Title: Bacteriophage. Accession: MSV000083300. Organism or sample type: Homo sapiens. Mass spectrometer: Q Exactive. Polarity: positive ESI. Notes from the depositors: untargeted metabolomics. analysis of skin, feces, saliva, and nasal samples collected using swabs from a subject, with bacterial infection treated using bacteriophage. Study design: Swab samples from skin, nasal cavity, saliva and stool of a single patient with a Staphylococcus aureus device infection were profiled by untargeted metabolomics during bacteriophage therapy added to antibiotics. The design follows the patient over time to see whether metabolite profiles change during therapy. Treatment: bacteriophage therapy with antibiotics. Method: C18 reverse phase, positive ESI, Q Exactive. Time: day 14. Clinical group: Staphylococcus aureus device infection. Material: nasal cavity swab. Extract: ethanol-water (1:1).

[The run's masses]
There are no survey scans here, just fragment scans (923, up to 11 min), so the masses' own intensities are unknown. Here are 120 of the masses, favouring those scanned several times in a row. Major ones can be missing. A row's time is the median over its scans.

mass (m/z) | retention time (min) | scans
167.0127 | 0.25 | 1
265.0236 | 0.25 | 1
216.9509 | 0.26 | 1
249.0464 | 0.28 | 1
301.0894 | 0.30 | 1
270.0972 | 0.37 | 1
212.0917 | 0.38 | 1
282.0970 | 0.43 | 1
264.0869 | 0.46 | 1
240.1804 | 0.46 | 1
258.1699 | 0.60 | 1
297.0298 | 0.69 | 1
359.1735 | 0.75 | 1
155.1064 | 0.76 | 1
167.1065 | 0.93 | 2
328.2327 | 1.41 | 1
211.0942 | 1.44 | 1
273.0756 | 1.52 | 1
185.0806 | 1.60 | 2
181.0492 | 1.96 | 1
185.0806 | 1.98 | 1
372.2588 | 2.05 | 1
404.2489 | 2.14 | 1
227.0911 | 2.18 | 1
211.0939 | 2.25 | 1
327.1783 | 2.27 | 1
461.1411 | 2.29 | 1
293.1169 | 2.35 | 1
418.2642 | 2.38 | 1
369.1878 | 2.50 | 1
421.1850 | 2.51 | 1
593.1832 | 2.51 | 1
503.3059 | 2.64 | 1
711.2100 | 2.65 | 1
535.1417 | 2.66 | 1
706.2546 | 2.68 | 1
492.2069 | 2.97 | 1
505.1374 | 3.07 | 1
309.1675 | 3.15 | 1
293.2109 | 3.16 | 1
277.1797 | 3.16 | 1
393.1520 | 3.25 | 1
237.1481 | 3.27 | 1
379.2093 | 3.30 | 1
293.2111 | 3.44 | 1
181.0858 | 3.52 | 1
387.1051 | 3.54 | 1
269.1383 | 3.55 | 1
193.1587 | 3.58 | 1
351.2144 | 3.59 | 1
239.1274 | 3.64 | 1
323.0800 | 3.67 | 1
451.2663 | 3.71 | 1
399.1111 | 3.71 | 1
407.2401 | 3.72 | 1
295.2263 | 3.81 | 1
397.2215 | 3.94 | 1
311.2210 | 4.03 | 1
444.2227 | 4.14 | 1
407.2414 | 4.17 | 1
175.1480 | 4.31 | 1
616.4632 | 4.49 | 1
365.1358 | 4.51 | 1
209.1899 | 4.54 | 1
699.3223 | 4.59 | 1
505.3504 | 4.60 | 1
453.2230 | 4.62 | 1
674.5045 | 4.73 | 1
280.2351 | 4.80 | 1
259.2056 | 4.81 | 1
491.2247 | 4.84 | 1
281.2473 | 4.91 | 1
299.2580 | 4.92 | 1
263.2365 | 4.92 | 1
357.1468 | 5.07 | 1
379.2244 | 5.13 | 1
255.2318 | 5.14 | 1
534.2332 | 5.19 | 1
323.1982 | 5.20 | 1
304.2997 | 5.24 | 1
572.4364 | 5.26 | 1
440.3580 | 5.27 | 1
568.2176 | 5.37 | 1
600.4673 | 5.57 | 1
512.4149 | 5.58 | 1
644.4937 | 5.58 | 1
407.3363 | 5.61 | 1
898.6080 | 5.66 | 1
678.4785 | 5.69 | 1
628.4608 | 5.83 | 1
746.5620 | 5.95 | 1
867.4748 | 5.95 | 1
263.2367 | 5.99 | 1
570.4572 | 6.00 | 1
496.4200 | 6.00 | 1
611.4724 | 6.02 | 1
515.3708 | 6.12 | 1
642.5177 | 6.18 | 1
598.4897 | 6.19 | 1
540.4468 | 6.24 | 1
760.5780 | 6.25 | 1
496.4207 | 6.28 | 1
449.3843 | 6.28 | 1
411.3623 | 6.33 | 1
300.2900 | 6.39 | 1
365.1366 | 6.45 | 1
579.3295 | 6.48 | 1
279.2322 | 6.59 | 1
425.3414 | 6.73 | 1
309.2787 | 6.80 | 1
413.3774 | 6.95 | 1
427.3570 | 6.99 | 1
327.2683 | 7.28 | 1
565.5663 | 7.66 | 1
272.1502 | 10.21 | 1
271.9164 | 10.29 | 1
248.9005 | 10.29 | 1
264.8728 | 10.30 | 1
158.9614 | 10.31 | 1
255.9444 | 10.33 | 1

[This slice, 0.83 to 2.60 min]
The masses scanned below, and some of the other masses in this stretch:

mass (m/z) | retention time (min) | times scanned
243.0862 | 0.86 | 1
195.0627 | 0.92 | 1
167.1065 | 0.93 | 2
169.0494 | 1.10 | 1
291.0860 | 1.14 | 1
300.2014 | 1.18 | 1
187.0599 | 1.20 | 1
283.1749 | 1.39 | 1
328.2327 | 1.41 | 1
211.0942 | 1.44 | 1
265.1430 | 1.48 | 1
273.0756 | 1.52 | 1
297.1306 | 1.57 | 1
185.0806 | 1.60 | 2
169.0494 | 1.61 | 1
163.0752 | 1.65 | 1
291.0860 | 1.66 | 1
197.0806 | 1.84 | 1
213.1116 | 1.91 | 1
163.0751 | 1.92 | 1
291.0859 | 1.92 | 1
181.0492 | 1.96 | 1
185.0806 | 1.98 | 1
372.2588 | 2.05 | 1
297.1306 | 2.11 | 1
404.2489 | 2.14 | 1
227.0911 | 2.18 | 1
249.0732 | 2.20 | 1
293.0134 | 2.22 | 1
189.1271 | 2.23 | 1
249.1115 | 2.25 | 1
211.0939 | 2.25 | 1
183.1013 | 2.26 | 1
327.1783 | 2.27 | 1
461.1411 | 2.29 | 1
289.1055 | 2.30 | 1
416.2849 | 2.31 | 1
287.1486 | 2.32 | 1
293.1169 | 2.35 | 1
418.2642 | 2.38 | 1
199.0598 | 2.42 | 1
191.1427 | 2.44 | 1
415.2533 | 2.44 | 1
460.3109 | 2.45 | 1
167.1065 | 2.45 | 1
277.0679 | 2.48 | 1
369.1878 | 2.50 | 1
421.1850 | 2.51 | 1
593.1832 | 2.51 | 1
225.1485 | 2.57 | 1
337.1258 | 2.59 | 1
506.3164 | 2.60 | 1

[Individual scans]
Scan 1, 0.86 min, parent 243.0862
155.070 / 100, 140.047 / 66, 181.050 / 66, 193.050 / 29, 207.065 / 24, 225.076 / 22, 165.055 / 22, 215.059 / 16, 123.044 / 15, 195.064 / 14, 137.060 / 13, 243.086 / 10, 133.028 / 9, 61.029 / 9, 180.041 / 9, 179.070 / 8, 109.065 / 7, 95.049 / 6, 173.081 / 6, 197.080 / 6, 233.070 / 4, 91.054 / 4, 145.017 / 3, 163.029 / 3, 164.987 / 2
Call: Ion C11H15O6+, likely [M+H]+ of C11H14O6; structure open. Estimated probability 0.99.
Possible structures for C11H14O6 [M+H]+ (probability):
2,3-dihydroxy-1-(4-hydroxy-3,5-dimethoxyphenyl)propan-1-one, COc1cc(C(=O)C(O)CO)cc(OC)c1O: 48%
methyl 2-hydroxy-2-(4-hydroxy-3,5-dimethoxyphenyl)acetate, COC(=O)C(O)c1cc(OC)c(O)c(OC)c1: 4%
not listed: 48%
Assigned peaks:
61.029: C2H5O2+
95.049: C6H7O+
109.065: C7H9O+
123.044: C7H7O2+
133.028: C8H5O2+
137.060: C8H9O2+
140.047: C7H8O3+•
155.070: C8H11O3+ loss of C3H4O3
165.055: C9H9O3+ loss of C2H6O3
173.081: C8H13O4+ loss of C3H2O2
179.070: C10H11O3+ loss of CH2O2 + H2O
181.050: C9H9O4+ loss of C2H6O2
193.050: C10H9O4+
207.065: C11H11O4+ loss of 2 H2O
225.076: C11H13O5+ loss of H2O
243.086: precursor

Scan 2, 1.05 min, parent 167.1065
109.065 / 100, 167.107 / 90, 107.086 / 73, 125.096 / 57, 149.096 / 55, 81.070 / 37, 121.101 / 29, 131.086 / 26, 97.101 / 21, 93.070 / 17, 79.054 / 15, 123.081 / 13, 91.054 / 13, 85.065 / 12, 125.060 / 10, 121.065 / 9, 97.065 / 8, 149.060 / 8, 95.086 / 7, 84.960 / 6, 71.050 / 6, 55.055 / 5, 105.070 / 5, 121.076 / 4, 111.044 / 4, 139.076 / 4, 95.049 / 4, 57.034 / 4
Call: The ion is C10H15O2+. Estimated probability 1.00.
Assigned peaks:
55.055: C4H7+
71.050: C4H7O+ loss of C6H8O
79.054: C6H7+ loss of C4H8O2
81.070: C6H9+ loss of C4H6O2
85.065: C5H9O+ loss of C5H6O
91.054: C7H7+ loss of C3H8O2
93.070: C7H9+ loss of C3H6O2
95.086: C7H11+ loss of C3H4O2
97.065: C6H9O+ loss of C4H6O
97.101: C7H13+ loss of C3H2O2
105.070: C8H9+ loss of C2H6O2
107.086: C8H11+ loss of C2H4O2
109.065: C7H9O+ loss of C3H6O
121.065: C8H9O+ loss of C2H6O
121.101: C9H13+ loss of CH2O2
123.081: C8H11O+ loss of C2H4O
125.060: C7H9O2+ loss of C3H6
125.096: C8H13O+ loss of C2H2O
131.086: C10H11+ loss of 2 H2O
149.096: C10H13O+ loss of H2O
167.107: precursor

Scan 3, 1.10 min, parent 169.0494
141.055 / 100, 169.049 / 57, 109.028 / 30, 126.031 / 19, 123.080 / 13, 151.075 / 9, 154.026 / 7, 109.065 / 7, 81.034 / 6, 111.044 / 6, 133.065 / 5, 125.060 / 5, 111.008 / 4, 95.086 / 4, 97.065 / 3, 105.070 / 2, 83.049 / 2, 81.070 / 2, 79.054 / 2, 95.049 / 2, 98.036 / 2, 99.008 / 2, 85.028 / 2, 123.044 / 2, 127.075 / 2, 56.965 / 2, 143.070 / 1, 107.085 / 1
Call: Ion C8H9O4+, likely [M+H]+ of C8H8O4; structure open. Estimated probability 0.82.
Assigned peaks:
81.034: C5H5O+ loss of C3H4O3
109.028: C6H5O2+ loss of C2H4O2
111.044: C6H7O2+ loss of C2H2O2
125.060: C7H9O2+ loss of CO2
126.031: C6H6O3+•
141.055: C7H9O3+ loss of CO
169.049: precursor

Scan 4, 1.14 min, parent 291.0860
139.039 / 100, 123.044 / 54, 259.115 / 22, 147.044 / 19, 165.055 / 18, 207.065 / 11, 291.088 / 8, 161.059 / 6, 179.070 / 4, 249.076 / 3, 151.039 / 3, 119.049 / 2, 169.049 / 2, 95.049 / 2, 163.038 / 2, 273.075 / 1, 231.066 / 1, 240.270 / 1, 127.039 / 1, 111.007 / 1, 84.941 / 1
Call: [M+H]+ of epicatechin (C15H14O6); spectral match. Oc1cc(O)c2c(c1)OC(c1ccc(O)c(O)c1)C(O)C2 The isomer 3`,4,4`,5,7-Pentahydroxyflavan (Oc1cc(O)c2c(c1)OC(c1ccc(O)c(O)c1)CC2O) fits about as well.
Assigned peaks:
95.049: C6H7O+
119.049: C8H7O+
123.044: C7H7O2+
139.039: C7H7O3+
147.044: C9H7O2+
151.039: C8H7O3+
161.059: C10H9O2+
163.038: C9H7O3+
165.055: C9H9O3+
169.049: C8H9O4+
179.070: C10H11O3+
207.065: C11H11O4+ loss of C4H4O2
249.076: C13H13O5+ loss of C2H2O
291.088: precursor

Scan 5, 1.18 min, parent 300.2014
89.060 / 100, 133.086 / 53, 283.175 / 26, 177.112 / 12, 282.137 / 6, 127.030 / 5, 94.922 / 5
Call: Best structure, with high confidence: Hexaethylene glycol, OCCOCCOCCOCCOCCOCCO (C12H26O7, [M+NH4]+). Estimated probability 0.94.
Possible structures for C12H26O7 [M+NH4]+ (probability):
Hexaethylene glycol, OCCOCCOCCOCCOCCOCCO: 94%
not listed: 6%
Assigned peaks:
89.060: C4H9O2+
133.086: C6H13O3+
283.175: C12H27O7+ loss of NH3

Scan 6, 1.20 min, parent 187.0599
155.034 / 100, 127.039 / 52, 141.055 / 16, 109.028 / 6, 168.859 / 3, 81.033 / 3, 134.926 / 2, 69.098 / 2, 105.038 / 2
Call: Ion C8H11O5+, likely [M+H]+ of C8H10O5; structure open. Estimated probability 0.96.
Possible structures for C8H10O5 [M+H]+ (probability):
5,6-dimethoxybenzene-1,2,4-triol, COc1c(O)cc(O)c(O)c1OC: 8%
3,6-dimethoxybenzene-1,2,4-triol, COc1cc(O)c(OC)c(O)c1O (in silico): 7%
2,4-dimethoxybenzene-1,3,5-triol, COc1c(O)cc(O)c(OC)c1O: 4%
4R-Talactone B, COC(=O)CC1=C(O)C(=O)OC1C: 4%
not listed: 77%
Assigned peaks:
109.028: C6H5O2+ loss of C2H6O3
127.039: C6H7O3+ loss of C2H4O2
141.055: C7H9O3+ loss of CH2O2
155.034: C7H7O4+ loss of CH4O

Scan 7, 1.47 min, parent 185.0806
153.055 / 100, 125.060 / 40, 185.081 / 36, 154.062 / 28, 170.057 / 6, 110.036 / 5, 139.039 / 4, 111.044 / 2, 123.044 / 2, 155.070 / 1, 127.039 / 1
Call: Level 2: 3,4,5-Trimethoxyphenol | C9H12O4 | [M+H]+ | c1(OC)cc(O)cc(OC)c1OC.
Assigned peaks:
111.044: C6H7O2+ loss of C3H6O2
123.044: C7H7O2+ loss of C2H6O2
125.060: C7H9O2+ loss of C2H4O2
127.039: C6H7O3+ loss of C3H6O
139.039: C7H7O3+ loss of C2H6O
153.055: C8H9O3+ loss of CH4O
154.062: C8H10O3+•
155.070: C8H11O3+ loss of CH2O
185.081: precursor

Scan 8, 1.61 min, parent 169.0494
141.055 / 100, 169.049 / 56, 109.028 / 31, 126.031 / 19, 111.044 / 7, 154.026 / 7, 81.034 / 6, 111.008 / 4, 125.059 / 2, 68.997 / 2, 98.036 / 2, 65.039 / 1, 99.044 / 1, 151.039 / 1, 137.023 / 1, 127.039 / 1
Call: Ion C8H9O4+, likely [M+H]+ of C8H8O4; structure open. Estimated probability 0.85.
Assigned peaks:
81.034: C5H5O+ loss of C3H4O3
109.028: C6H5O2+ loss of C2H4O2
111.044: C6H7O2+ loss of C2H2O2
126.031: C6H6O3+•
141.055: C7H9O3+ loss of CO
169.049: precursor

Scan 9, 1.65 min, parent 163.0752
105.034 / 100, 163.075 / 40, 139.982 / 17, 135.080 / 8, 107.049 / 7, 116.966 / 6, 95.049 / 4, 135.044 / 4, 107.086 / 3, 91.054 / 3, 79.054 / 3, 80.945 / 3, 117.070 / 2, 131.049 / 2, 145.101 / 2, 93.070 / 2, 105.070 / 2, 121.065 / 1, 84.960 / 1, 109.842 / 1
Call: The ion is C10H11O2+. Estimated probability 1.00.
Possible structures for C10H10O2 [M+H]+ (probability):
Allyl benzoate, C=CCOC(=O)c1ccccc1: 39%
Benzoylacetone, CC(=O)CC(=O)c1ccccc1: 17%
not listed: 44%
Assigned peaks:
105.034: C7H5O+ loss of C3H6O
107.049: C7H7O+ loss of C3H4O
135.080: C9H11O+ loss of CO
163.075: precursor

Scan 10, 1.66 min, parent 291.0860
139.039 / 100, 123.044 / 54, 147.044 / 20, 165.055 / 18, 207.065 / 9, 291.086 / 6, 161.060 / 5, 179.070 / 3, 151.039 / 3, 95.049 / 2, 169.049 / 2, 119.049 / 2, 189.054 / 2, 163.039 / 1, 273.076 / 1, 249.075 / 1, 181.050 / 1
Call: [M+H]+ of epicatechin (C15H14O6); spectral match. Oc1cc(O)c2c(c1)OC(c1ccc(O)c(O)c1)C(O)C2 Alternative with the same formula: 3`,4,4`,5,7-Pentahydroxyflavan (Oc1cc(O)c2c(c1)OC(c1ccc(O)c(O)c1)CC2O).
Assigned peaks:
95.049: C6H7O+
119.049: C8H7O+
123.044: C7H7O2+
139.039: C7H7O3+
147.044: C9H7O2+
151.039: C8H7O3+
161.060: C10H9O2+
163.039: C9H7O3+
165.055: C9H9O3+
169.049: C8H9O4+
179.070: C10H11O3+
181.050: C9H9O4+
189.054: C11H9O3+
207.065: C11H11O4+ loss of C4H4O2
249.075: C13H13O5+ loss of C2H2O
273.076: C15H13O5+ loss of H2O
291.086: precursor

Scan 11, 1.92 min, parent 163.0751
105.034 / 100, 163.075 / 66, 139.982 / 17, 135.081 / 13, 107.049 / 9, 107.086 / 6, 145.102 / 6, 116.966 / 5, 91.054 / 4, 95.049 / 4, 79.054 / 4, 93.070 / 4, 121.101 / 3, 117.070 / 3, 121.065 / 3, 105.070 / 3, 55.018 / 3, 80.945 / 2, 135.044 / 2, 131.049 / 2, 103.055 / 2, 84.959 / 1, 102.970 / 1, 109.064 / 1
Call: The ion is C10H11O2+. May be an in-source fragment. Estimated probability 1.00.
Assigned peaks:
79.054: C6H7+ loss of C4H4O2
91.054: C7H7+ loss of C3H4O2
95.049: C6H7O+ loss of C4H4O
105.034: C7H5O+ loss of C3H6O
107.049: C7H7O+ loss of C3H4O
107.086: C8H11+ loss of C2O2
135.081: C9H11O+ loss of CO
163.075: precursor

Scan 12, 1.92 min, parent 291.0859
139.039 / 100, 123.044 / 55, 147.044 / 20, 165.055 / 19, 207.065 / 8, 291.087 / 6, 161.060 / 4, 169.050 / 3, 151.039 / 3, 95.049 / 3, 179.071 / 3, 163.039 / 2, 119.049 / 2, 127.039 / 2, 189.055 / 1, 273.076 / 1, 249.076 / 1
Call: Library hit: epicatechin; C15H14O6; [M+H]+; Oc1cc(O)c2c(c1)OC(c1ccc(O)c(O)c1)C(O)C2. Could also be 3`,4,4`,5,7-Pentahydroxyflavan (Oc1cc(O)c2c(c1)OC(c1ccc(O)c(O)c1)CC2O).
Assigned peaks:
95.049: C6H7O+
119.049: C8H7O+
123.044: C7H7O2+
139.039: C7H7O3+
147.044: C9H7O2+
151.039: C8H7O3+
161.060: C10H9O2+
163.039: C9H7O3+
165.055: C9H9O3+
169.050: C8H9O4+
179.071: C10H11O3+
189.055: C11H9O3+
207.065: C11H11O4+ loss of C4H4O2
249.076: C13H13O5+ loss of C2H2O
273.076: C15H13O5+ loss of H2O
291.087: precursor

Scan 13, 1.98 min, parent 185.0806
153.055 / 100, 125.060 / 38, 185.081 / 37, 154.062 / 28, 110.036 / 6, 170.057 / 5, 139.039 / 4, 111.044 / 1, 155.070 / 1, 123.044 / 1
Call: [M+H]+ of 3,4,5-Trimethoxyphenol (C9H12O4); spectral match. COc1cc(O)cc(OC)c1OC.
Assigned peaks:
111.044: C6H7O2+ loss of C3H6O2
123.044: C7H7O2+ loss of C2H6O2
125.060: C7H9O2+ loss of C2H4O2
139.039: C7H7O3+ loss of C2H6O
153.055: C8H9O3+ loss of CH4O
154.062: C8H10O3+•
155.070: C8H11O3+ loss of CH2O
185.081: precursor

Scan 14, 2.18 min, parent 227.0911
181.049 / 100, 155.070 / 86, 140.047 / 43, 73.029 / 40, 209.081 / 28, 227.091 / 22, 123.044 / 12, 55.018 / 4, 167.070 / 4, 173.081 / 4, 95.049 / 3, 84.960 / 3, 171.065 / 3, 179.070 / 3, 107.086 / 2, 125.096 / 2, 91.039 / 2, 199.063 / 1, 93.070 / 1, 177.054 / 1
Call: Likely COc1cc(C(=O)CCO)cc(OC)c1O (C11H14O5, [M+H]+). Estimated probability 0.73.
Possible structures for C11H14O5 [M+H]+ (probability):
COc1cc(C(=O)CCO)cc(OC)c1O: 73%
not listed: 27%
Assigned peaks:
55.018: C3H3O+
73.029: C3H5O2+
123.044: C7H7O2+
140.047: C7H8O3+•
155.070: C8H11O3+ loss of C3H4O2
181.049: C9H9O4+ loss of C2H6O
209.081: C11H13O4+ loss of H2O
227.091: precursor

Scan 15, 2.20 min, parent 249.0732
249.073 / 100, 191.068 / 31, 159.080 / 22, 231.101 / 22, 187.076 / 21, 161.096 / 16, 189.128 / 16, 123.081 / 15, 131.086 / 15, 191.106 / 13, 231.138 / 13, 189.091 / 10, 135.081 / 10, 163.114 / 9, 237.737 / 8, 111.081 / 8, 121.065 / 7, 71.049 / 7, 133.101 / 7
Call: Comes out with scan 14, and the two masses fit one molecule, C11H14O5, as [M+H]+ there and [M+Na]+ here. That would make the ion C11H14NaO5+.
Assigned peaks:
71.049: C4H7O+
111.081: C7H11O+
121.065: C8H9O+
123.081: C8H11O+
131.086: C10H11+
135.081: C9H11O+
191.068: C9H12NaO3+ loss of C2H2O2
249.073: precursor

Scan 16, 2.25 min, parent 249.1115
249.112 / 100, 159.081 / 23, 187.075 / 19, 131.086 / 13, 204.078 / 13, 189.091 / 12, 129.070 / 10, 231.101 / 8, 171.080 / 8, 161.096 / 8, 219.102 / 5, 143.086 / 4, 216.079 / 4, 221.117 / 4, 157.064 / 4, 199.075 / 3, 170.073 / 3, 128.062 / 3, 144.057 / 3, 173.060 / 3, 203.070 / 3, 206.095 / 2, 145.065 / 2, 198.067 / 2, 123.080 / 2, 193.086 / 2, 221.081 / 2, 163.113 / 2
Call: The ion is C14H17O4+. Estimated probability 1.00.
Assigned peaks:
123.080: C8H11O+
128.062: C10H8+•
129.070: C10H9+
131.086: C10H11+
143.086: C11H11+
144.057: C10H8O+•
145.065: C10H9O+
157.064: C11H9O+ loss of C3H8O3
159.081: C11H11O+ loss of C3H6O3
161.096: C11H13O+ loss of C3H4O3
163.113: C11H15O+ loss of C3H2O3
170.073: C12H10O+•
171.080: C12H11O+ loss of C2H6O3
173.060: C11H9O2+ loss of C3H8O2
187.075: C12H11O2+ loss of C2H6O2
189.091: C12H13O2+ loss of C2H4O2
193.086: C11H13O3+ loss of C3H4O
198.067: C13H10O2+•
199.075: C13H11O2+
203.070: C12H11O3+ loss of C2H6O
204.078: C12H12O3+•
206.095: C12H14O3+•
216.079: C13H12O3+•
219.102: C13H15O3+ loss of CH2O
221.081: C12H13O4+ loss of C2H4
221.117: C13H17O3+ loss of CO
231.101: C14H15O3+ loss of H2O
249.112: precursor

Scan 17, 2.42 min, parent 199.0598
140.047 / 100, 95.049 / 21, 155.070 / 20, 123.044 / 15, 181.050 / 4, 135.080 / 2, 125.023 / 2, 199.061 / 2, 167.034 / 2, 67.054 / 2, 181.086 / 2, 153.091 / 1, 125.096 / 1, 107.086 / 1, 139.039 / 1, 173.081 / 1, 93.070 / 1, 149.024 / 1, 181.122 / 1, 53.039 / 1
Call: Syringic acid, C9H10O5, [M+H]+, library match (level 2). SMILES c1(C(=O)O)cc(OC)c(O)c(OC)c1.
Assigned peaks:
67.054: C5H7+
95.049: C6H7O+
123.044: C7H7O2+ loss of C2H4O3
125.023: C6H5O3+ loss of C3H6O2
139.039: C7H7O3+ loss of C2H4O2
140.047: C7H8O3+•
155.070: C8H11O3+ loss of CO2
167.034: C8H7O4+ loss of CH4O
181.050: C9H9O4+ loss of H2O
199.061: precursor

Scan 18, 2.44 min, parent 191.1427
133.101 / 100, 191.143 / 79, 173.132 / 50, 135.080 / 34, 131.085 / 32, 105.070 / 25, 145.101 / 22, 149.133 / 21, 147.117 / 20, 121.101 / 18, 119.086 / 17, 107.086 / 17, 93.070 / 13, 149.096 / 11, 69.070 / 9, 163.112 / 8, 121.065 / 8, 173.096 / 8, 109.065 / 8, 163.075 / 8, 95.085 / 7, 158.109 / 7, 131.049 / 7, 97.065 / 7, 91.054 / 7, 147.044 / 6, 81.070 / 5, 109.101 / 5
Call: The ion is C13H19O+. Estimated probability 1.00.
Assigned peaks:
69.070: C5H9+
81.070: C6H9+
91.054: C7H7+
93.070: C7H9+ loss of C6H10O
95.085: C7H11+ loss of C6H8O
97.065: C6H9O+ loss of C7H10
105.070: C8H9+ loss of C5H10O
107.086: C8H11+ loss of C5H8O
109.065: C7H9O+ loss of C6H10
109.101: C8H13+ loss of C5H6O
119.086: C9H11+ loss of C4H8O
121.065: C8H9O+ loss of C5H10
121.101: C9H13+ loss of C4H6O
131.085: C10H11+ loss of C3H8O
133.101: C10H13+ loss of C3H6O
135.080: C9H11O+ loss of C4H8
145.101: C11H13+ loss of C2H6O
147.117: C11H15+ loss of C2H4O
149.096: C10H13O+ loss of C3H6
149.133: C11H17+ loss of C2H2O
163.112: C11H15O+ loss of C2H4
173.132: C13H17+ loss of H2O
191.143: precursor

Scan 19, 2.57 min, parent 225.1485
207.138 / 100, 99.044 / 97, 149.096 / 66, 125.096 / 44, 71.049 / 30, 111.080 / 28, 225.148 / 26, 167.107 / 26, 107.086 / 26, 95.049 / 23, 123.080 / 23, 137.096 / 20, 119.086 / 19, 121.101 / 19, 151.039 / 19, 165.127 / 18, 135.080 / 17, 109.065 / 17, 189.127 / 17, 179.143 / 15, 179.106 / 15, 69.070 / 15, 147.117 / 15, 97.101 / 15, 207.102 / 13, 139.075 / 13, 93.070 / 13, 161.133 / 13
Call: Ion C13H21O3+, likely [M+H]+ of C13H20O3; structure open. Estimated probability 0.88.
Assigned peaks:
69.070: C5H9+
71.049: C4H7O+
93.070: C7H9+
95.049: C6H7O+
97.101: C7H13+
99.044: C5H7O2+
107.086: C8H11+
109.065: C7H9O+
111.080: C7H11O+
119.086: C9H11+
121.101: C9H13+
123.080: C8H11O+
125.096: C8H13O+
135.080: C9H11O+ loss of C4H10O2
137.096: C9H13O+ loss of C4H8O2
139.075: C8H11O2+ loss of C5H10O
147.117: C11H15+ loss of C2H6O3
149.096: C10H13O+ loss of C3H8O2
161.133: C12H17+ loss of CH2O2 + H2O
165.127: C11H17O+ loss of C2H4O2
167.107: C10H15O2+ loss of C3H6O
179.106: C11H15O2+ loss of C2H6O
179.143: C12H19O+ loss of CH2O2
189.127: C13H17O+ loss of 2 H2O
207.138: C13H19O2+ loss of H2O
225.148: precursor

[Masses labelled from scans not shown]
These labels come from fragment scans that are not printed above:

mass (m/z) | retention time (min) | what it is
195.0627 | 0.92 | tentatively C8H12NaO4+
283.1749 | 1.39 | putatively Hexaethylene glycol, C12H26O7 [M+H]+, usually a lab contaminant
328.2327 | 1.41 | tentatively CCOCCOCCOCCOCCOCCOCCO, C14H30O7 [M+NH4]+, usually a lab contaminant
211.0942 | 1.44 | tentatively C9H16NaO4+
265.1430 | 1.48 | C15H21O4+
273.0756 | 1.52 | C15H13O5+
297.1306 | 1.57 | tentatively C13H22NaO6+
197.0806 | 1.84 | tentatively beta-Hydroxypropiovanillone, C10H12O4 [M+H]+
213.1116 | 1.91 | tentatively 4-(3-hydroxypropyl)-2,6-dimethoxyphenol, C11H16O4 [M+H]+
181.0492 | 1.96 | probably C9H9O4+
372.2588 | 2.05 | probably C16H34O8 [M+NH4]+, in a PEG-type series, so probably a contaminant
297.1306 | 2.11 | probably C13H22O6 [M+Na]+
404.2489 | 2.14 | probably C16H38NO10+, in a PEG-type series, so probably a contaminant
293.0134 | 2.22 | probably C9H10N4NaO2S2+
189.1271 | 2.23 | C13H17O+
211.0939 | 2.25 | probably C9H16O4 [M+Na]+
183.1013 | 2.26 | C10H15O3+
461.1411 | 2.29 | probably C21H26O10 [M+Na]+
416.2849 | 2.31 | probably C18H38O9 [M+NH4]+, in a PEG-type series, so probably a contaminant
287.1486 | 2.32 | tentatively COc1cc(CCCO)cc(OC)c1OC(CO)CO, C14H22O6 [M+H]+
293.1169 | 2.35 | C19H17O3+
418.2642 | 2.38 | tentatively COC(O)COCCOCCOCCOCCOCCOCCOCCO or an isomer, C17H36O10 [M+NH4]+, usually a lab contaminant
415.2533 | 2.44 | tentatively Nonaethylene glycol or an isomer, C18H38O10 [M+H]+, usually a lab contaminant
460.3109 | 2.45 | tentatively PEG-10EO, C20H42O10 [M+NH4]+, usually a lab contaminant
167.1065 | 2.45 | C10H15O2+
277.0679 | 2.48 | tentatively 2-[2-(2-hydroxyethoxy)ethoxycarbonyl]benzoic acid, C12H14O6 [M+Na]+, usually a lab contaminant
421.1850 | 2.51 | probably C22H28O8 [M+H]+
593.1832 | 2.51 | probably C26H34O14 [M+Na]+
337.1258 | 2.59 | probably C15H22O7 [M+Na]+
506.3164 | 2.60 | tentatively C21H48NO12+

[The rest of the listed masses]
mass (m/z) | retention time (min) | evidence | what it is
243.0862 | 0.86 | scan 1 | probably C11H14O6 [M+H]+
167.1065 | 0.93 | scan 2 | C10H15O2+
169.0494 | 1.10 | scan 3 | probably C8H8O4 [M+H]+
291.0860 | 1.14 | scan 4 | putatively epicatechin or an isomer, C15H14O6 [M+H]+
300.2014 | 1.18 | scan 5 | Hexaethylene glycol, C12H26O7 [M+NH4]+, usually a lab contaminant
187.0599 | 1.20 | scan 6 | probably C8H10O5 [M+H]+
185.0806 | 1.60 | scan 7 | putatively 3,4,5-Trimethoxyphenol, C9H12O4 [M+H]+
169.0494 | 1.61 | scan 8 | probably C8H8O4 [M+H]+
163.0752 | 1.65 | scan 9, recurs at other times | C10H11O2+ (perhaps background, or a peak's tail)
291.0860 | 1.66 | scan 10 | putatively epicatechin or an isomer, C15H14O6 [M+H]+
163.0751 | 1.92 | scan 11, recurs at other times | C10H11O2+ (perhaps background, or a peak's tail)
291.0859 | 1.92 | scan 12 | putatively epicatechin or an isomer, C15H14O6 [M+H]+
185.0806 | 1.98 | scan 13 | putatively 3,4,5-Trimethoxyphenol, C9H12O4 [M+H]+
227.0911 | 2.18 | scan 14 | likely COc1cc(C(=O)CCO)cc(OC)c1O, C11H14O5 [M+H]+
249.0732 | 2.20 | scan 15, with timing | probably [M+Na]+ of the molecule that gives 227.0911 (likely COc1cc(C(=O)CCO)cc(OC)c1O)
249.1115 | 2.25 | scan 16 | C14H17O4+
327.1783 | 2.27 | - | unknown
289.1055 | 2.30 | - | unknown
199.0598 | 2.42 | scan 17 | putatively Syringic acid, C9H10O5 [M+H]+
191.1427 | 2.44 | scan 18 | C13H19O+
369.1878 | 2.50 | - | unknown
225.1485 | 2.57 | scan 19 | probably C13H20O3 [M+H]+

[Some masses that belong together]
- At 2.18 min, 2 masses probably come from one molecule, likely COc1cc(C(=O)CCO)cc(OC)c1O (C11H14O5): 227.0911 [M+H]+ and 249.0732 [M+Na]+.